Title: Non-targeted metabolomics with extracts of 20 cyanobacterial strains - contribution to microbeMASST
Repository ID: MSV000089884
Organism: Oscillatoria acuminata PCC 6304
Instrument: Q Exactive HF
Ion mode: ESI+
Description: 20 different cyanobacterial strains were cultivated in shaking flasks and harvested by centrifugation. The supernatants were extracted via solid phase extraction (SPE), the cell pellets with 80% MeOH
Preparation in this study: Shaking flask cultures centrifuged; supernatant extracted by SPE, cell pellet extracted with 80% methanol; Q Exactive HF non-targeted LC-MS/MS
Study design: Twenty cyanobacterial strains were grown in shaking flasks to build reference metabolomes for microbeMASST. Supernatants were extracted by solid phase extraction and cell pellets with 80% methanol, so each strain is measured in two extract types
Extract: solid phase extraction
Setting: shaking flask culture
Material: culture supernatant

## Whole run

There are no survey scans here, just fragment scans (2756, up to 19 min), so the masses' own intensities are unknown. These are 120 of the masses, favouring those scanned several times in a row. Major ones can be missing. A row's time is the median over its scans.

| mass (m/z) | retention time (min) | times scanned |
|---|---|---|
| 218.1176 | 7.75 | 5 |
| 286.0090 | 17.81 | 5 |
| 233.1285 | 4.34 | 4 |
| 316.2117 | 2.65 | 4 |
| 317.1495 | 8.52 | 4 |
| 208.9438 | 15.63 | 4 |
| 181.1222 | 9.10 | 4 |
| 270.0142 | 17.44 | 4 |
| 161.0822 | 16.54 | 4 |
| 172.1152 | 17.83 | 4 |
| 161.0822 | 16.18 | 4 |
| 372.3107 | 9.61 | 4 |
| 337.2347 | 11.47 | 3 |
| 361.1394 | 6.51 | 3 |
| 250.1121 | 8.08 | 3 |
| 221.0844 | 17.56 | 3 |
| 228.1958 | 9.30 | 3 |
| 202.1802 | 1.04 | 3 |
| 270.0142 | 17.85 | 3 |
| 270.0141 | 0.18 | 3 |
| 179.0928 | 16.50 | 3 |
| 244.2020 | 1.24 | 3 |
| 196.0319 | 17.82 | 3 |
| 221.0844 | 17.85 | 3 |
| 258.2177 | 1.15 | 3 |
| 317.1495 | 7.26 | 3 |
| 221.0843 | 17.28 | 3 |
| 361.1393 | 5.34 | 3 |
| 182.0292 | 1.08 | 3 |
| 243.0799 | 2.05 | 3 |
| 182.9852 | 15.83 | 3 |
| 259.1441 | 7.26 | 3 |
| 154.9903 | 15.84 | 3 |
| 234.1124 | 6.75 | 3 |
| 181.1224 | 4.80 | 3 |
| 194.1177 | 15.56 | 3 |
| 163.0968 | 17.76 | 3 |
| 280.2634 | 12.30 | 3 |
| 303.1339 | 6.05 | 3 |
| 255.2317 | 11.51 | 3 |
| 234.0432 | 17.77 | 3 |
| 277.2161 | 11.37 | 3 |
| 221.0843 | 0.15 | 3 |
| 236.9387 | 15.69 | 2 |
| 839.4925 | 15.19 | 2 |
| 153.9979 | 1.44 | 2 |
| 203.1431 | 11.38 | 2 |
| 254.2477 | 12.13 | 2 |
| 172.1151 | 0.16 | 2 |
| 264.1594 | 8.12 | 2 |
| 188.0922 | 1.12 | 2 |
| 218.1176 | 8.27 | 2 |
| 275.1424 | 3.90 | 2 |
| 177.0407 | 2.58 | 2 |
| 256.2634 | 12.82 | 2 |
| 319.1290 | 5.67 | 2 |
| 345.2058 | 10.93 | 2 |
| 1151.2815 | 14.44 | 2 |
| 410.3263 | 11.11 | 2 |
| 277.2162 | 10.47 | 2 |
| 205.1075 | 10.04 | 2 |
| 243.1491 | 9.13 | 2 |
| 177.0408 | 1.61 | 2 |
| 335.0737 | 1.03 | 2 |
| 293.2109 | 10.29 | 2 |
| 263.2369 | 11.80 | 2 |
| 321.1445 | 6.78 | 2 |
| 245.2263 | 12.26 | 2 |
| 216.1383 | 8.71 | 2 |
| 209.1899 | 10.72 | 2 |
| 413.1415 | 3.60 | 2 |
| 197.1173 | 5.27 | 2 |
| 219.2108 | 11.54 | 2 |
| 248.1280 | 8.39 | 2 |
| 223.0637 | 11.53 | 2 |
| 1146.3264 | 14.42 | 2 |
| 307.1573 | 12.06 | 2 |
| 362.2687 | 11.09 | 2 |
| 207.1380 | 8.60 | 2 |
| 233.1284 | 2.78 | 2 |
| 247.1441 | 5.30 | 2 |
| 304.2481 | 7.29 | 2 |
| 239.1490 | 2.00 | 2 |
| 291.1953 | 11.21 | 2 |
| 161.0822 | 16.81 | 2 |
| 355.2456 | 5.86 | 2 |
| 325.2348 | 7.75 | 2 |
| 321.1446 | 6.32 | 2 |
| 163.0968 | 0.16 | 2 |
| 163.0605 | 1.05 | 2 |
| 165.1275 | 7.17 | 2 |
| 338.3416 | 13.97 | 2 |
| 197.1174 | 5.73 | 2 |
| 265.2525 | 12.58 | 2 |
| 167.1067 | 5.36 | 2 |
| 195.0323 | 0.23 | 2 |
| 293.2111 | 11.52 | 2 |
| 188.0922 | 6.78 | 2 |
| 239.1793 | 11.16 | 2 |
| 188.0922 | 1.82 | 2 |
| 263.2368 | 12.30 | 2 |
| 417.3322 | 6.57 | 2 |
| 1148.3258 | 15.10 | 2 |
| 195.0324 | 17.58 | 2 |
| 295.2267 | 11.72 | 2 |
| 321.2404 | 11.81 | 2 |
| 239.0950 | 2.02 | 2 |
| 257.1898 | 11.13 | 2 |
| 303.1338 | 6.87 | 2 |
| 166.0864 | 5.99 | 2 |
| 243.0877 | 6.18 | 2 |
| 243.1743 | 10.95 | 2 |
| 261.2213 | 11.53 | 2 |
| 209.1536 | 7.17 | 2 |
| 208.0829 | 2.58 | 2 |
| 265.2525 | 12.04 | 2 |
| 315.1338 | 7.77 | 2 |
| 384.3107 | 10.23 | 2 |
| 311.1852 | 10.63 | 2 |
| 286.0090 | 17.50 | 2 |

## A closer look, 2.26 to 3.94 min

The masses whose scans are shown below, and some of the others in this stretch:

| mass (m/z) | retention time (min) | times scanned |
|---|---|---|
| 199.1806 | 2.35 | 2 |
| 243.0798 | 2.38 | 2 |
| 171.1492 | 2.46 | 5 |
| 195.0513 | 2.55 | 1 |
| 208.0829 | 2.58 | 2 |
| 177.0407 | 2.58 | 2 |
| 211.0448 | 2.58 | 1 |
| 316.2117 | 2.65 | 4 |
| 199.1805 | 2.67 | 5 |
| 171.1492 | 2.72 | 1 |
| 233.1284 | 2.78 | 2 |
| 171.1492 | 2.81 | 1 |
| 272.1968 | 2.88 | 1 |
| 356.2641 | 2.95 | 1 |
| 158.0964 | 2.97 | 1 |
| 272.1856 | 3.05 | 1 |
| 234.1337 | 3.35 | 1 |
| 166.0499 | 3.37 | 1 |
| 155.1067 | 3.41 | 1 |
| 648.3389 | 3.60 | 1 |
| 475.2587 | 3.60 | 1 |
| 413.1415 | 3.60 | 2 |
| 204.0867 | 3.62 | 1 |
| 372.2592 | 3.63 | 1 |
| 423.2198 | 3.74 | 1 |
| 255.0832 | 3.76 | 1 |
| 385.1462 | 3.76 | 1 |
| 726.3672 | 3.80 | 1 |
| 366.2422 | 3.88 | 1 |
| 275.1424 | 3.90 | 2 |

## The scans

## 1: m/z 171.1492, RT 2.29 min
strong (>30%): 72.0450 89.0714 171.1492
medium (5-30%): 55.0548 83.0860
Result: C9H19N2O+; most likely C9H18N2O as [M+H]+. No structure assigned. Estimated probability 0.90.
Candidates for C9H18N2O [M+H]+, with the chance of each:
3-Cyclohexyl-1,1-dimethylurea, CN(C)C(=O)NC1CCCCC1 (0.28)
none of these (0.72)
Annotated peaks:
m/z 55.0548 C4H7+ (C5H12N2O lost)
m/z 72.0450 C3H6NO+ (C6H13N lost)
m/z 83.0860 C6H11+ (C3H8N2O lost)
m/z 89.0714 C3H9N2O+ (C6H10 lost)
m/z 171.1492 C9H19N2O+ precursor

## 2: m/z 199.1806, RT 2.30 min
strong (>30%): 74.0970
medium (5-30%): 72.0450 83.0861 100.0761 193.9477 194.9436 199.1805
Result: C11H23N2O+; most likely C11H22N2O as [M+H]+. No structure assigned. Estimated probability 0.94.
Candidates for C11H22N2O [M+H]+, with the chance of each:
3-cyclohexyl-1,1-diethylurea, CCN(CC)C(=O)NC1CCCCC1 (0.20)
none of these (0.80)
Annotated peaks:
m/z 72.0450 C3H6NO+ (C8H17N lost)
m/z 74.0970 C4H12N+ (C7H11NO lost)
m/z 83.0861 C6H11+ (C5H12N2O lost)
m/z 100.0761 C5H10NO+ (C6H13N lost)
m/z 199.1805 C11H23N2O+ precursor

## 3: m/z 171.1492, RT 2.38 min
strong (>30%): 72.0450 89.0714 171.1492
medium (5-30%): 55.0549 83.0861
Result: C9H19N2O+; most likely C9H18N2O as [M+H]+. No structure assigned. Estimated probability 0.91.
Candidates for C9H18N2O [M+H]+, with the chance of each:
3-Cyclohexyl-1,1-dimethylurea, CN(C)C(=O)NC1CCCCC1 (0.28)
none of these (0.72)
Annotated peaks:
m/z 55.0549 C4H7+ (C5H12N2O lost)
m/z 72.0450 C3H6NO+ (C6H13N lost)
m/z 83.0861 C6H11+ (C3H8N2O lost)
m/z 89.0714 C3H9N2O+ (C6H10 lost)
m/z 171.1492 C9H19N2O+ precursor

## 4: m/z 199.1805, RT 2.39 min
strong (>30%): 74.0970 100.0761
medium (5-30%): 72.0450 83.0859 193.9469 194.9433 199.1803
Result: C11H23N2O+; most likely C11H22N2O as [M+H]+. No structure assigned. Estimated probability 0.95.
Candidates for C11H22N2O [M+H]+, with the chance of each:
3-cyclohexyl-1,1-diethylurea, CCN(CC)C(=O)NC1CCCCC1 (0.20)
none of these (0.80)
Annotated peaks:
m/z 72.0450 C3H6NO+ (C8H17N lost)
m/z 74.0970 C4H12N+ (C7H11NO lost)
m/z 83.0859 C6H11+ (C5H12N2O lost)
m/z 100.0761 C5H10NO+ (C6H13N lost)
m/z 199.1803 C11H23N2O+ precursor

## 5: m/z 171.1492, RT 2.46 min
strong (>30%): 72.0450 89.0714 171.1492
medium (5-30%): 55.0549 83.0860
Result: C9H19N2O+; most likely C9H18N2O as [M+H]+. No structure assigned. Estimated probability 0.90.
Candidates for C9H18N2O [M+H]+, with the chance of each:
3-Cyclohexyl-1,1-dimethylurea, CN(C)C(=O)NC1CCCCC1 (0.28)
none of these (0.72)
Annotated peaks:
m/z 55.0549 C4H7+ (C5H12N2O lost)
m/z 72.0450 C3H6NO+ (C6H13N lost)
m/z 83.0860 C6H11+ (C3H8N2O lost)
m/z 89.0714 C3H9N2O+ (C6H10 lost)
m/z 171.1492 C9H19N2O+ precursor

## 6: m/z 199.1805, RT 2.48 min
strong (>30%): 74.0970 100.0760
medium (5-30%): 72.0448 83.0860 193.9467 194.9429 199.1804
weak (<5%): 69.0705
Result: C11H23N2O+; most likely C11H22N2O as [M+H]+. No structure assigned. Estimated probability 0.95.
Candidates for C11H22N2O [M+H]+, with the chance of each:
3-cyclohexyl-1,1-diethylurea, CCN(CC)C(=O)NC1CCCCC1 (0.20)
none of these (0.80)
Annotated peaks:
m/z 69.0705 C5H9+ (C6H14N2O lost)
m/z 72.0448 C3H6NO+ (C8H17N lost)
m/z 74.0970 C4H12N+ (C7H11NO lost)
m/z 83.0860 C6H11+ (C5H12N2O lost)
m/z 100.0760 C5H10NO+ (C6H13N lost)
m/z 199.1804 C11H23N2O+ precursor

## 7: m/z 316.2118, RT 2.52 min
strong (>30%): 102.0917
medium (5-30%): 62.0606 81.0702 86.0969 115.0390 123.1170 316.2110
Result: C16H30NO5+; most likely C16H29NO5 as [M+H]+. No structure assigned. Estimated probability 0.89.
Candidates for C16H29NO5 [M+H]+, with the chance of each:
COC(=O)CCC(=O)OCCN1C(C)(C)CC(O)CC1(C)C (0.11)
CC1(C)CC(OC(=O)CCCC(=O)O)CC(C)(C)N1CCO (in silico) (0.03)
COC(=O)CCC(=O)OC1CC(C)(C)N(CCO)C(C)(C)C1 (in silico) (0.03)
none of these (0.83)
Annotated peaks:
m/z 62.0606 C2H8NO+
m/z 81.0702 C6H9+
m/z 86.0969 C5H12N+
m/z 102.0917 C5H12NO+
m/z 115.0390 C5H7O3+
m/z 123.1170 C9H15+ (C7H15NO5 lost)
m/z 316.2110 C16H30NO5+ precursor

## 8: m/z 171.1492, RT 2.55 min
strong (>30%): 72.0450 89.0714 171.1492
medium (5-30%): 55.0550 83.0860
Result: C9H19N2O+; most likely C9H18N2O as [M+H]+. No structure assigned. Estimated probability 0.90.
Candidates for C9H18N2O [M+H]+, with the chance of each:
3-Cyclohexyl-1,1-dimethylurea, CN(C)C(=O)NC1CCCCC1 (0.28)
none of these (0.72)
Annotated peaks:
m/z 55.0550 C4H7+ (C5H12N2O lost)
m/z 72.0450 C3H6NO+ (C6H13N lost)
m/z 83.0860 C6H11+ (C3H8N2O lost)
m/z 89.0714 C3H9N2O+ (C6H10 lost)
m/z 171.1492 C9H19N2O+ precursor

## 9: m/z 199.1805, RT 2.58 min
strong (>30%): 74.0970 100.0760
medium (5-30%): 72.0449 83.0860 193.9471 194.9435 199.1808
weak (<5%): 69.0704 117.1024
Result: C11H23N2O+; most likely C11H22N2O as [M+H]+. No structure assigned. Estimated probability 0.95.
Candidates for C11H22N2O [M+H]+, with the chance of each:
3-cyclohexyl-1,1-diethylurea, CCN(CC)C(=O)NC1CCCCC1 (0.20)
none of these (0.80)
Annotated peaks:
m/z 69.0704 C5H9+ (C6H14N2O lost)
m/z 72.0449 C3H6NO+ (C8H17N lost)
m/z 74.0970 C4H12N+ (C7H11NO lost)
m/z 83.0860 C6H11+ (C5H12N2O lost)
m/z 100.0760 C5H10NO+ (C6H13N lost)
m/z 117.1024 C5H13N2O+ (C6H10 lost)
m/z 199.1808 C11H23N2O+ precursor

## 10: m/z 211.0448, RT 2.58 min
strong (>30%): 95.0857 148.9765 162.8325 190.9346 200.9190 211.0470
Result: Reads as inorganic or metal-containing ion. Estimated probability 0.65.

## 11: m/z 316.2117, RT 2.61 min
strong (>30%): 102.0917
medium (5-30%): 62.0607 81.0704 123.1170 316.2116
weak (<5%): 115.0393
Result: C16H30NO5+; most likely C16H29NO5 as [M+H]+. No structure assigned. Estimated probability 0.90. Likely class: Fatty Acyls.
Candidates for C16H29NO5 [M+H]+, with the chance of each:
COC(=O)CCC(=O)OCCN1C(C)(C)CC(O)CC1(C)C (0.11)
CC1(C)CC(OC(=O)CCCC(=O)O)CC(C)(C)N1CCO (in silico) (0.03)
COC(=O)CCC(=O)OC1CC(C)(C)N(CCO)C(C)(C)C1 (in silico) (0.03)
none of these (0.83)
Annotated peaks:
m/z 62.0607 C2H8NO+
m/z 81.0704 C6H9+
m/z 102.0917 C5H12NO+
m/z 115.0393 C5H7O3+
m/z 123.1170 C9H15+ (C7H15NO5 lost)
m/z 316.2116 C16H30NO5+ precursor

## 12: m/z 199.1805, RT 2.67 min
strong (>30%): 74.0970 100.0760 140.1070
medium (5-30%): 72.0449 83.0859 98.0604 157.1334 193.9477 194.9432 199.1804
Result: C11H23N2O+; most likely C11H22N2O as [M+H]+. No structure assigned. Estimated probability 0.91. Likely class: Organic carbonic acids and derivatives.
Candidates for C11H22N2O [M+H]+, with the chance of each:
3-cyclohexyl-1,1-diethylurea, CCN(CC)C(=O)NC1CCCCC1 (0.20)
none of these (0.80)
Annotated peaks:
m/z 72.0449 C3H6NO+ (C8H17N lost)
m/z 74.0970 C4H12N+ (C7H11NO lost)
m/z 83.0859 C6H11+ (C5H12N2O lost)
m/z 98.0604 C5H8NO+ (C6H15N lost)
m/z 100.0760 C5H10NO+ (C6H13N lost)
m/z 140.1070 C8H14NO+ (C3H9N lost)
m/z 157.1334 C8H17N2O+ (C3H6 lost)
m/z 199.1804 C11H23N2O+ precursor

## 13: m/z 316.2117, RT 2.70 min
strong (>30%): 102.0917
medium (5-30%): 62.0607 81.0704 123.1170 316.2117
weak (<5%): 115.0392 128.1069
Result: C16H30NO5+; most likely C16H29NO5 as [M+H]+. No structure assigned. Estimated probability 0.91.
Candidates for C16H29NO5 [M+H]+, with the chance of each:
COC(=O)CCC(=O)OCCN1C(C)(C)CC(O)CC1(C)C (0.11)
CC1(C)CC(OC(=O)CCCC(=O)O)CC(C)(C)N1CCO (in silico) (0.03)
COC(=O)CCC(=O)OC1CC(C)(C)N(CCO)C(C)(C)C1 (in silico) (0.03)
none of these (0.83)
Annotated peaks:
m/z 62.0607 C2H8NO+
m/z 81.0704 C6H9+
m/z 102.0917 C5H12NO+
m/z 115.0392 C5H7O3+
m/z 123.1170 C9H15+ (C7H15NO5 lost)
m/z 128.1069 C7H14NO+ (C9H16O4 lost)
m/z 316.2117 C16H30NO5+ precursor

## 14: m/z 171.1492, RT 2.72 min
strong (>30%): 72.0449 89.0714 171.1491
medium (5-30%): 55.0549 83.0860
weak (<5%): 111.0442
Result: C9H19N2O+; most likely C9H18N2O as [M+H]+. No structure assigned. Estimated probability 0.90.
Candidates for C9H18N2O [M+H]+, with the chance of each:
3-Cyclohexyl-1,1-dimethylurea, CN(C)C(=O)NC1CCCCC1 (0.28)
none of these (0.72)
Annotated peaks:
m/z 55.0549 C4H7+ (C5H12N2O lost)
m/z 72.0449 C3H6NO+ (C6H13N lost)
m/z 83.0860 C6H11+ (C3H8N2O lost)
m/z 89.0714 C3H9N2O+ (C6H10 lost)
m/z 171.1491 C9H19N2O+ precursor

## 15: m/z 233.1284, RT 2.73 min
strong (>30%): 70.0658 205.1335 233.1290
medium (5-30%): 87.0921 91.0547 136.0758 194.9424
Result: C13H17N2O2+; most likely C13H16N2O2 as [M+H]+. No structure assigned. Estimated probability 0.77.
Candidates for C13H16N2O2 [M+H]+, with the chance of each:
N-(2-oxopiperidin-3-yl)-2-phenylacetamide, O=C(Cc1ccccc1)NC1CCCNC1=O (0.11)
none of these (0.89)
Annotated peaks:
m/z 70.0658 C4H8N+ (C9H9NO2 lost)
m/z 87.0921 C4H11N2+ (C9H6O2 lost)
m/z 91.0547 C7H7+ (C6H10N2O2 lost)
m/z 136.0758 C8H10NO+ (C5H7NO lost)
m/z 205.1335 C12H17N2O+ (CO lost)
m/z 233.1290 C13H17N2O2+ precursor

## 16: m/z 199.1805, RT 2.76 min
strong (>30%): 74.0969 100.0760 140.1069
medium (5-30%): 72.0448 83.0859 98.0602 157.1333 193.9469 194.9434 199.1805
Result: C11H23N2O+; most likely C11H22N2O as [M+H]+. No structure assigned. Estimated probability 0.90.
Candidates for C11H22N2O [M+H]+, with the chance of each:
3-cyclohexyl-1,1-diethylurea, CCN(CC)C(=O)NC1CCCCC1 (0.20)
none of these (0.80)
Annotated peaks:
m/z 72.0448 C3H6NO+ (C8H17N lost)
m/z 74.0969 C4H12N+ (C7H11NO lost)
m/z 83.0859 C6H11+ (C5H12N2O lost)
m/z 98.0602 C5H8NO+ (C6H15N lost)
m/z 100.0760 C5H10NO+ (C6H13N lost)
m/z 140.1069 C8H14NO+ (C3H9N lost)
m/z 157.1333 C8H17N2O+ (C3H6 lost)
m/z 199.1805 C11H23N2O+ precursor

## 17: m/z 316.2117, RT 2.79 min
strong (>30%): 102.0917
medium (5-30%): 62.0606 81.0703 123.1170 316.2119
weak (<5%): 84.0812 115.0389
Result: C16H30NO5+; most likely C16H29NO5 as [M+H]+. No structure assigned. Estimated probability 0.90.
Candidates for C16H29NO5 [M+H]+, with the chance of each:
COC(=O)CCC(=O)OCCN1C(C)(C)CC(O)CC1(C)C (0.11)
CC1(C)CC(OC(=O)CCCC(=O)O)CC(C)(C)N1CCO (in silico) (0.03)
COC(=O)CCC(=O)OC1CC(C)(C)N(CCO)C(C)(C)C1 (in silico) (0.03)
none of these (0.83)
Annotated peaks:
m/z 62.0606 C2H8NO+
m/z 81.0703 C6H9+
m/z 84.0812 C5H10N+
m/z 102.0917 C5H12NO+
m/z 115.0389 C5H7O3+
m/z 123.1170 C9H15+ (C7H15NO5 lost)
m/z 316.2119 C16H30NO5+ precursor

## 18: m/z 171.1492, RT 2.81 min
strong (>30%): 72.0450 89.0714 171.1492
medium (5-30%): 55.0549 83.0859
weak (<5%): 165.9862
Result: C9H19N2O+; most likely C9H18N2O as [M+H]+. No structure assigned. Estimated probability 0.90.
Candidates for C9H18N2O [M+H]+, with the chance of each:
3-Cyclohexyl-1,1-dimethylurea, CN(C)C(=O)NC1CCCCC1 (0.28)
none of these (0.72)
Annotated peaks:
m/z 55.0549 C4H7+ (C5H12N2O lost)
m/z 72.0450 C3H6NO+ (C6H13N lost)
m/z 83.0859 C6H11+ (C3H8N2O lost)
m/z 89.0714 C3H9N2O+ (C6H10 lost)
m/z 171.1492 C9H19N2O+ precursor

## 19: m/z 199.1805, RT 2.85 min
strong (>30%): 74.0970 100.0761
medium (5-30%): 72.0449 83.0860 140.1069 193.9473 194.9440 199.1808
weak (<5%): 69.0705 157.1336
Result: C11H23N2O+; most likely C11H22N2O as [M+H]+. No structure assigned. Estimated probability 0.93.
Candidates for C11H22N2O [M+H]+, with the chance of each:
3-cyclohexyl-1,1-diethylurea, CCN(CC)C(=O)NC1CCCCC1 (0.20)
none of these (0.80)
Annotated peaks:
m/z 69.0705 C5H9+ (C6H14N2O lost)
m/z 72.0449 C3H6NO+ (C8H17N lost)
m/z 74.0970 C4H12N+ (C7H11NO lost)
m/z 83.0860 C6H11+ (C5H12N2O lost)
m/z 100.0761 C5H10NO+ (C6H13N lost)
m/z 140.1069 C8H14NO+ (C3H9N lost)
m/z 157.1336 C8H17N2O+ (C3H6 lost)
m/z 199.1808 C11H23N2O+ precursor

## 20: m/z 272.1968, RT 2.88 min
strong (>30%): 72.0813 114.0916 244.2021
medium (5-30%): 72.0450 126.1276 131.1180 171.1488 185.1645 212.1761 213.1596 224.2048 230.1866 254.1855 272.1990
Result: C13H26N3O3+; most likely C13H25N3O3 as [M+H]+. No structure assigned. Estimated probability 0.96. Likely class: Carboxylic acids and derivatives.
Candidates for C13H25N3O3 [M+H]+, with the chance of each:
CC(=O)NCCCCN(C=O)CCCCNC(C)=O (in silico) (0.14)
CC(=O)NCCCCN(CCCCNC=O)C(C)=O (in silico) (0.04)
none of these (0.82)
Annotated peaks:
m/z 72.0450 C3H6NO+
m/z 72.0813 C4H10N+
m/z 114.0916 C6H12NO+ (C7H14N2O2 lost)
m/z 126.1276 C8H16N+ (C5H10N2O3 lost)
m/z 131.1180 C6H15N2O+ (C7H11NO2 lost)
m/z 171.1488 C9H19N2O+ (C4H7NO2 lost)
m/z 185.1645 C10H21N2O+ (C3H5NO2 lost)
m/z 212.1761 C11H22N3O+ (C2H4O2 lost)
m/z 213.1596 C11H21N2O2+ (C2H5NO lost)
m/z 230.1866 C11H24N3O2+ (C2H2O lost)
m/z 244.2021 C12H26N3O2+ (CO lost)
m/z 272.1990 C13H26N3O3+ precursor

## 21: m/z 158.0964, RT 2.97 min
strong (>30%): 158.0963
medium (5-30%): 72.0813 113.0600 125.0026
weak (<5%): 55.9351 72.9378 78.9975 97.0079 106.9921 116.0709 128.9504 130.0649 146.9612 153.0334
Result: Mass differences fit C2H4 to 130.0649.

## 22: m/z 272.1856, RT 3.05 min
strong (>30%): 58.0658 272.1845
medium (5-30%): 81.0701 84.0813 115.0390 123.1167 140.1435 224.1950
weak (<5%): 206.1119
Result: C14H26NO4+; most likely C14H25NO4 as [M+H]+. No structure assigned. Estimated probability 0.98. Likely class: Fatty Acyls.
Candidates for C14H25NO4 [M+H]+, with the chance of each:
COC(=O)CCC(=O)OC1CC(C)(C)NC(C)(C)C1 (0.25)
CC1(C)CC(OC(=O)CCCC(=O)O)CC(C)(C)N1 (0.23)
CC(CC(=O)OC1CC(C)(C)NC(C)(C)C1)C(=O)O (0.04)
none of these (0.48)
Annotated peaks:
m/z 58.0658 C3H8N+
m/z 81.0701 C6H9+ (C8H17NO4 lost)
m/z 84.0813 C5H10N+ (C9H16O4 lost)
m/z 115.0390 C5H7O3+ (C9H19NO lost)
m/z 123.1167 C9H15+ (C5H11NO4 lost)
m/z 140.1435 C9H18N+ (C5H8O4 lost)
m/z 272.1845 C14H26NO4+ precursor

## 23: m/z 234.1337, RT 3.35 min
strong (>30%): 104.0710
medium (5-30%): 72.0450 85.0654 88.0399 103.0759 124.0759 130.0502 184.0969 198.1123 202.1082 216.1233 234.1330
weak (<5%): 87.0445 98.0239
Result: Tentatively Methyl pantothenate, COC(=O)CCNC(=O)C(O)C(C)(C)CO (C10H19NO5, [M+H]+). Estimated probability 0.64. Likely class: Carboxylic acids and derivatives.
Candidates for C10H19NO5 [M+H]+, with the chance of each:
Methyl pantothenate, COC(=O)CCNC(=O)C(O)C(C)(C)CO (0.64)
none of these (0.36)
Annotated peaks:
m/z 72.0450 C3H6NO+ (C7H14O4 lost)
m/z 85.0654 C5H9O+ (C5H11NO4 lost)
m/z 87.0445 C4H7O2+ (C6H13NO3 lost)
m/z 88.0399 C3H6NO2+ (C7H14O3 lost)
m/z 98.0239 C4H4NO2+
m/z 103.0759 C5H11O2+ (C5H9NO3 lost)
m/z 104.0710 C4H10NO2+ (C6H10O3 lost)
m/z 124.0759 C7H10NO+
m/z 130.0502 C5H8NO3+ (C5H12O2 lost)
m/z 184.0969 C9H14NO3+
m/z 198.1123 C10H16NO3+ (2 H2O lost)
m/z 202.1082 C9H16NO4+ (CH4O lost)
m/z 216.1233 C10H18NO4+ (H2O lost)
m/z 234.1330 C10H20NO5+ precursor

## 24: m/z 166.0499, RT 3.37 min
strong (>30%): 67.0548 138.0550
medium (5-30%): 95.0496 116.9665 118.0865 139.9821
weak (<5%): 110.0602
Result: Composition C8H8NO3+; not identified further. Estimated probability 0.99.
Annotated peaks:
m/z 67.0548 C5H7+ (C3HNO3 lost)
m/z 95.0496 C6H7O+ (C2HNO2 lost)
m/z 110.0602 C6H8NO+ (C2O2 lost)
m/z 138.0550 C7H8NO2+ (CO lost)

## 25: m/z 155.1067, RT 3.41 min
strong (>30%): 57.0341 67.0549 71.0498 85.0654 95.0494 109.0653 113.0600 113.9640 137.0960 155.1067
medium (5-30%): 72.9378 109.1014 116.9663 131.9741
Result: C9H15O2+; most likely C9H14O2 as [M+H]+. No structure assigned. Estimated probability 0.71.
Annotated peaks:
m/z 57.0341 C3H5O+ (C6H10O lost)
m/z 67.0549 C5H7+ (C4H8O2 lost)
m/z 71.0498 C4H7O+ (C5H8O lost)
m/z 85.0654 C5H9O+ (C4H6O lost)
m/z 95.0494 C6H7O+ (C3H8O lost)
m/z 109.0653 C7H9O+ (C2H6O lost)
m/z 109.1014 C8H13+ (CH2O2 lost)
m/z 113.0600 C6H9O2+ (C3H6 lost)
m/z 137.0960 C9H13O+ (H2O lost)
m/z 155.1067 C9H15O2+ precursor

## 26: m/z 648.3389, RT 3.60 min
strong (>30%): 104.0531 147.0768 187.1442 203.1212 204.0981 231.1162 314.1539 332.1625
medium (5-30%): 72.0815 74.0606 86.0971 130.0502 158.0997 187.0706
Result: By mass alone: 147.0768 C5H11N2O3+, 130.0502 C5H8NO3+, 86.0971 C5H12N+, 74.0606 C3H8NO+, 72.0815 C4H10N+. Possible markers: 86.0971 (leucine or isoleucine immonium).

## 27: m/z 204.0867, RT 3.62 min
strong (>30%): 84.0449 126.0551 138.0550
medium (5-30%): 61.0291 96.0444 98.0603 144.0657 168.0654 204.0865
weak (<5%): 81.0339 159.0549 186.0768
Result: Putatively N-acetylglucosamine (C8H15NO6, [M+H-H2O]+): CC(O)=NC1C(O)OC(CO)C(O)C1O.
Annotated peaks:
m/z 61.0291 C2H5O2+ (C6H9NO3 lost)
m/z 81.0339 C5H5O+ (C3H9NO4 lost)
m/z 84.0449 C4H6NO+ (C4H8O4 lost)
m/z 96.0444 C5H6NO+ (C3H8O4 lost)
m/z 98.0603 C5H8NO+ (C3H6O4 lost)
m/z 126.0551 C6H8NO2+ (C2H6O3 lost)
m/z 138.0550 C7H8NO2+
m/z 144.0657 C6H10NO3+ (C2H4O2 lost)
m/z 168.0654 C8H10NO3+ (2 H2O lost)
m/z 186.0768 C8H12NO4+ (H2O lost)
m/z 204.0865 C8H14NO5+ precursor

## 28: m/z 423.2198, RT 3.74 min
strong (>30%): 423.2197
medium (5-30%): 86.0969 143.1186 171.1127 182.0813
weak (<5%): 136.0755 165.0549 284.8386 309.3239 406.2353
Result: By mass alone: 143.1186 C7H15N2O+, 86.0969 C5H12N+. Possible markers: 86.0969 (leucine or isoleucine immonium).

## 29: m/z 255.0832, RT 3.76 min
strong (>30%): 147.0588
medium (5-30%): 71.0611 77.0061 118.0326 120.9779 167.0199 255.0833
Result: Ranked ion formulas (unconfirmed): C8H19N2O3S2+ 0.30.

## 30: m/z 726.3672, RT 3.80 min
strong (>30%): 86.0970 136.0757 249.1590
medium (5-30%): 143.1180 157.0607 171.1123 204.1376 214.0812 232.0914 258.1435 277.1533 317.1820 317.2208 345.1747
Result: By mass alone: 143.1180 C7H15N2O+, 136.0757 C8H10NO+, 86.0970 C5H12N+. Possible markers: 136.0757 (tyrosine immonium), 86.0970 (leucine or isoleucine immonium).

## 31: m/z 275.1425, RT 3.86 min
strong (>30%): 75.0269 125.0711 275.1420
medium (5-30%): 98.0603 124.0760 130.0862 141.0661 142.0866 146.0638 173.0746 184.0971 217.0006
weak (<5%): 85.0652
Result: Composition C12H23N2O3S+; not identified further. Estimated probability 0.95.
Annotated peaks:
m/z 75.0269 C3H7S+
m/z 85.0652 C5H9O+ (C7H14N2O2S lost)
m/z 98.0603 C5H8NO+ (C7H15NO2S lost)
m/z 124.0760 C7H10NO+ (C5H13NO2S lost)
m/z 125.0711 C6H9N2O+ (C6H14O2S lost)
m/z 130.0862 C6H12NO2+ (C6H11NOS lost)
m/z 141.0661 C6H9N2O2+ (C6H14OS lost)
m/z 142.0866 C7H12NO2+ (C5H11NOS lost)
m/z 146.0638 C6H12NOS+ (C6H11NO2 lost)
m/z 173.0746 C7H13N2OS+ (C5H10O2 lost)
m/z 184.0971 C9H14NO3+ (C3H9NS lost)
m/z 275.1420 C12H23N2O3S+ precursor

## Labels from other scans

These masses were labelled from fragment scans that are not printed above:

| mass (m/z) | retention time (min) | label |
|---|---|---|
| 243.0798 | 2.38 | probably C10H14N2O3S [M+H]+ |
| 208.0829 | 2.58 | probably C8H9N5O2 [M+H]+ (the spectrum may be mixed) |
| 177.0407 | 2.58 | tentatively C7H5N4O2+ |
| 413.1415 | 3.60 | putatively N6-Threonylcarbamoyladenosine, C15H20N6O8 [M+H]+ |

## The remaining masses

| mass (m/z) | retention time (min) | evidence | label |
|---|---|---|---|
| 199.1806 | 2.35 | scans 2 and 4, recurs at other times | probably C11H22N2O [M+H]+ (perhaps background, or a peak's tail) |
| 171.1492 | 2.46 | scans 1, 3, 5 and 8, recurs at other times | probably C9H18N2O [M+H]+ (perhaps background, or a peak's tail) |
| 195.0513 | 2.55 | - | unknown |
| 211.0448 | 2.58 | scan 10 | probably an inorganic or metal-containing ion |
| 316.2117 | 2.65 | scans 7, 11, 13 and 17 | probably C16H29NO5 [M+H]+ |
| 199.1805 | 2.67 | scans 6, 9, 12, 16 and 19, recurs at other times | probably C11H22N2O [M+H]+ (perhaps background, or a peak's tail) |
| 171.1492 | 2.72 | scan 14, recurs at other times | probably C9H18N2O [M+H]+ (perhaps background, or a peak's tail) |
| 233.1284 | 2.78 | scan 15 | probably C13H16N2O2 [M+H]+ |
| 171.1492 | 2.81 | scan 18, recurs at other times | probably C9H18N2O [M+H]+ (perhaps background, or a peak's tail) |
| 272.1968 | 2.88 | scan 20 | probably C13H25N3O3 [M+H]+ |
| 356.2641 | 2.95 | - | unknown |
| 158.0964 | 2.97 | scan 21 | unknown |
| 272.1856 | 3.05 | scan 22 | probably C14H25NO4 [M+H]+ |
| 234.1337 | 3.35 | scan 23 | tentatively Methyl pantothenate, C10H19NO5 [M+H]+ |
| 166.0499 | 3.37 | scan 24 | C8H8NO3+ |
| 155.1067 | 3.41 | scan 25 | probably C9H14O2 [M+H]+ |
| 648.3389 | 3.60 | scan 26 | unknown |
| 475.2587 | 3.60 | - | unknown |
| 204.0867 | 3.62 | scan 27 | putatively N-acetylglucosamine, C8H15NO6 [M+H-H2O]+ |
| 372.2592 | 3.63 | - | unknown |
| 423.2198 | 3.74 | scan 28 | unknown |
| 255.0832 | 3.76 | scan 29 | unknown |
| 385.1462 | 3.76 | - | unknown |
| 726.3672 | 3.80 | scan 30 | unknown |
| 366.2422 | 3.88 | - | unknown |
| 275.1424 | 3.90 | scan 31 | C12H23N2O3S+ |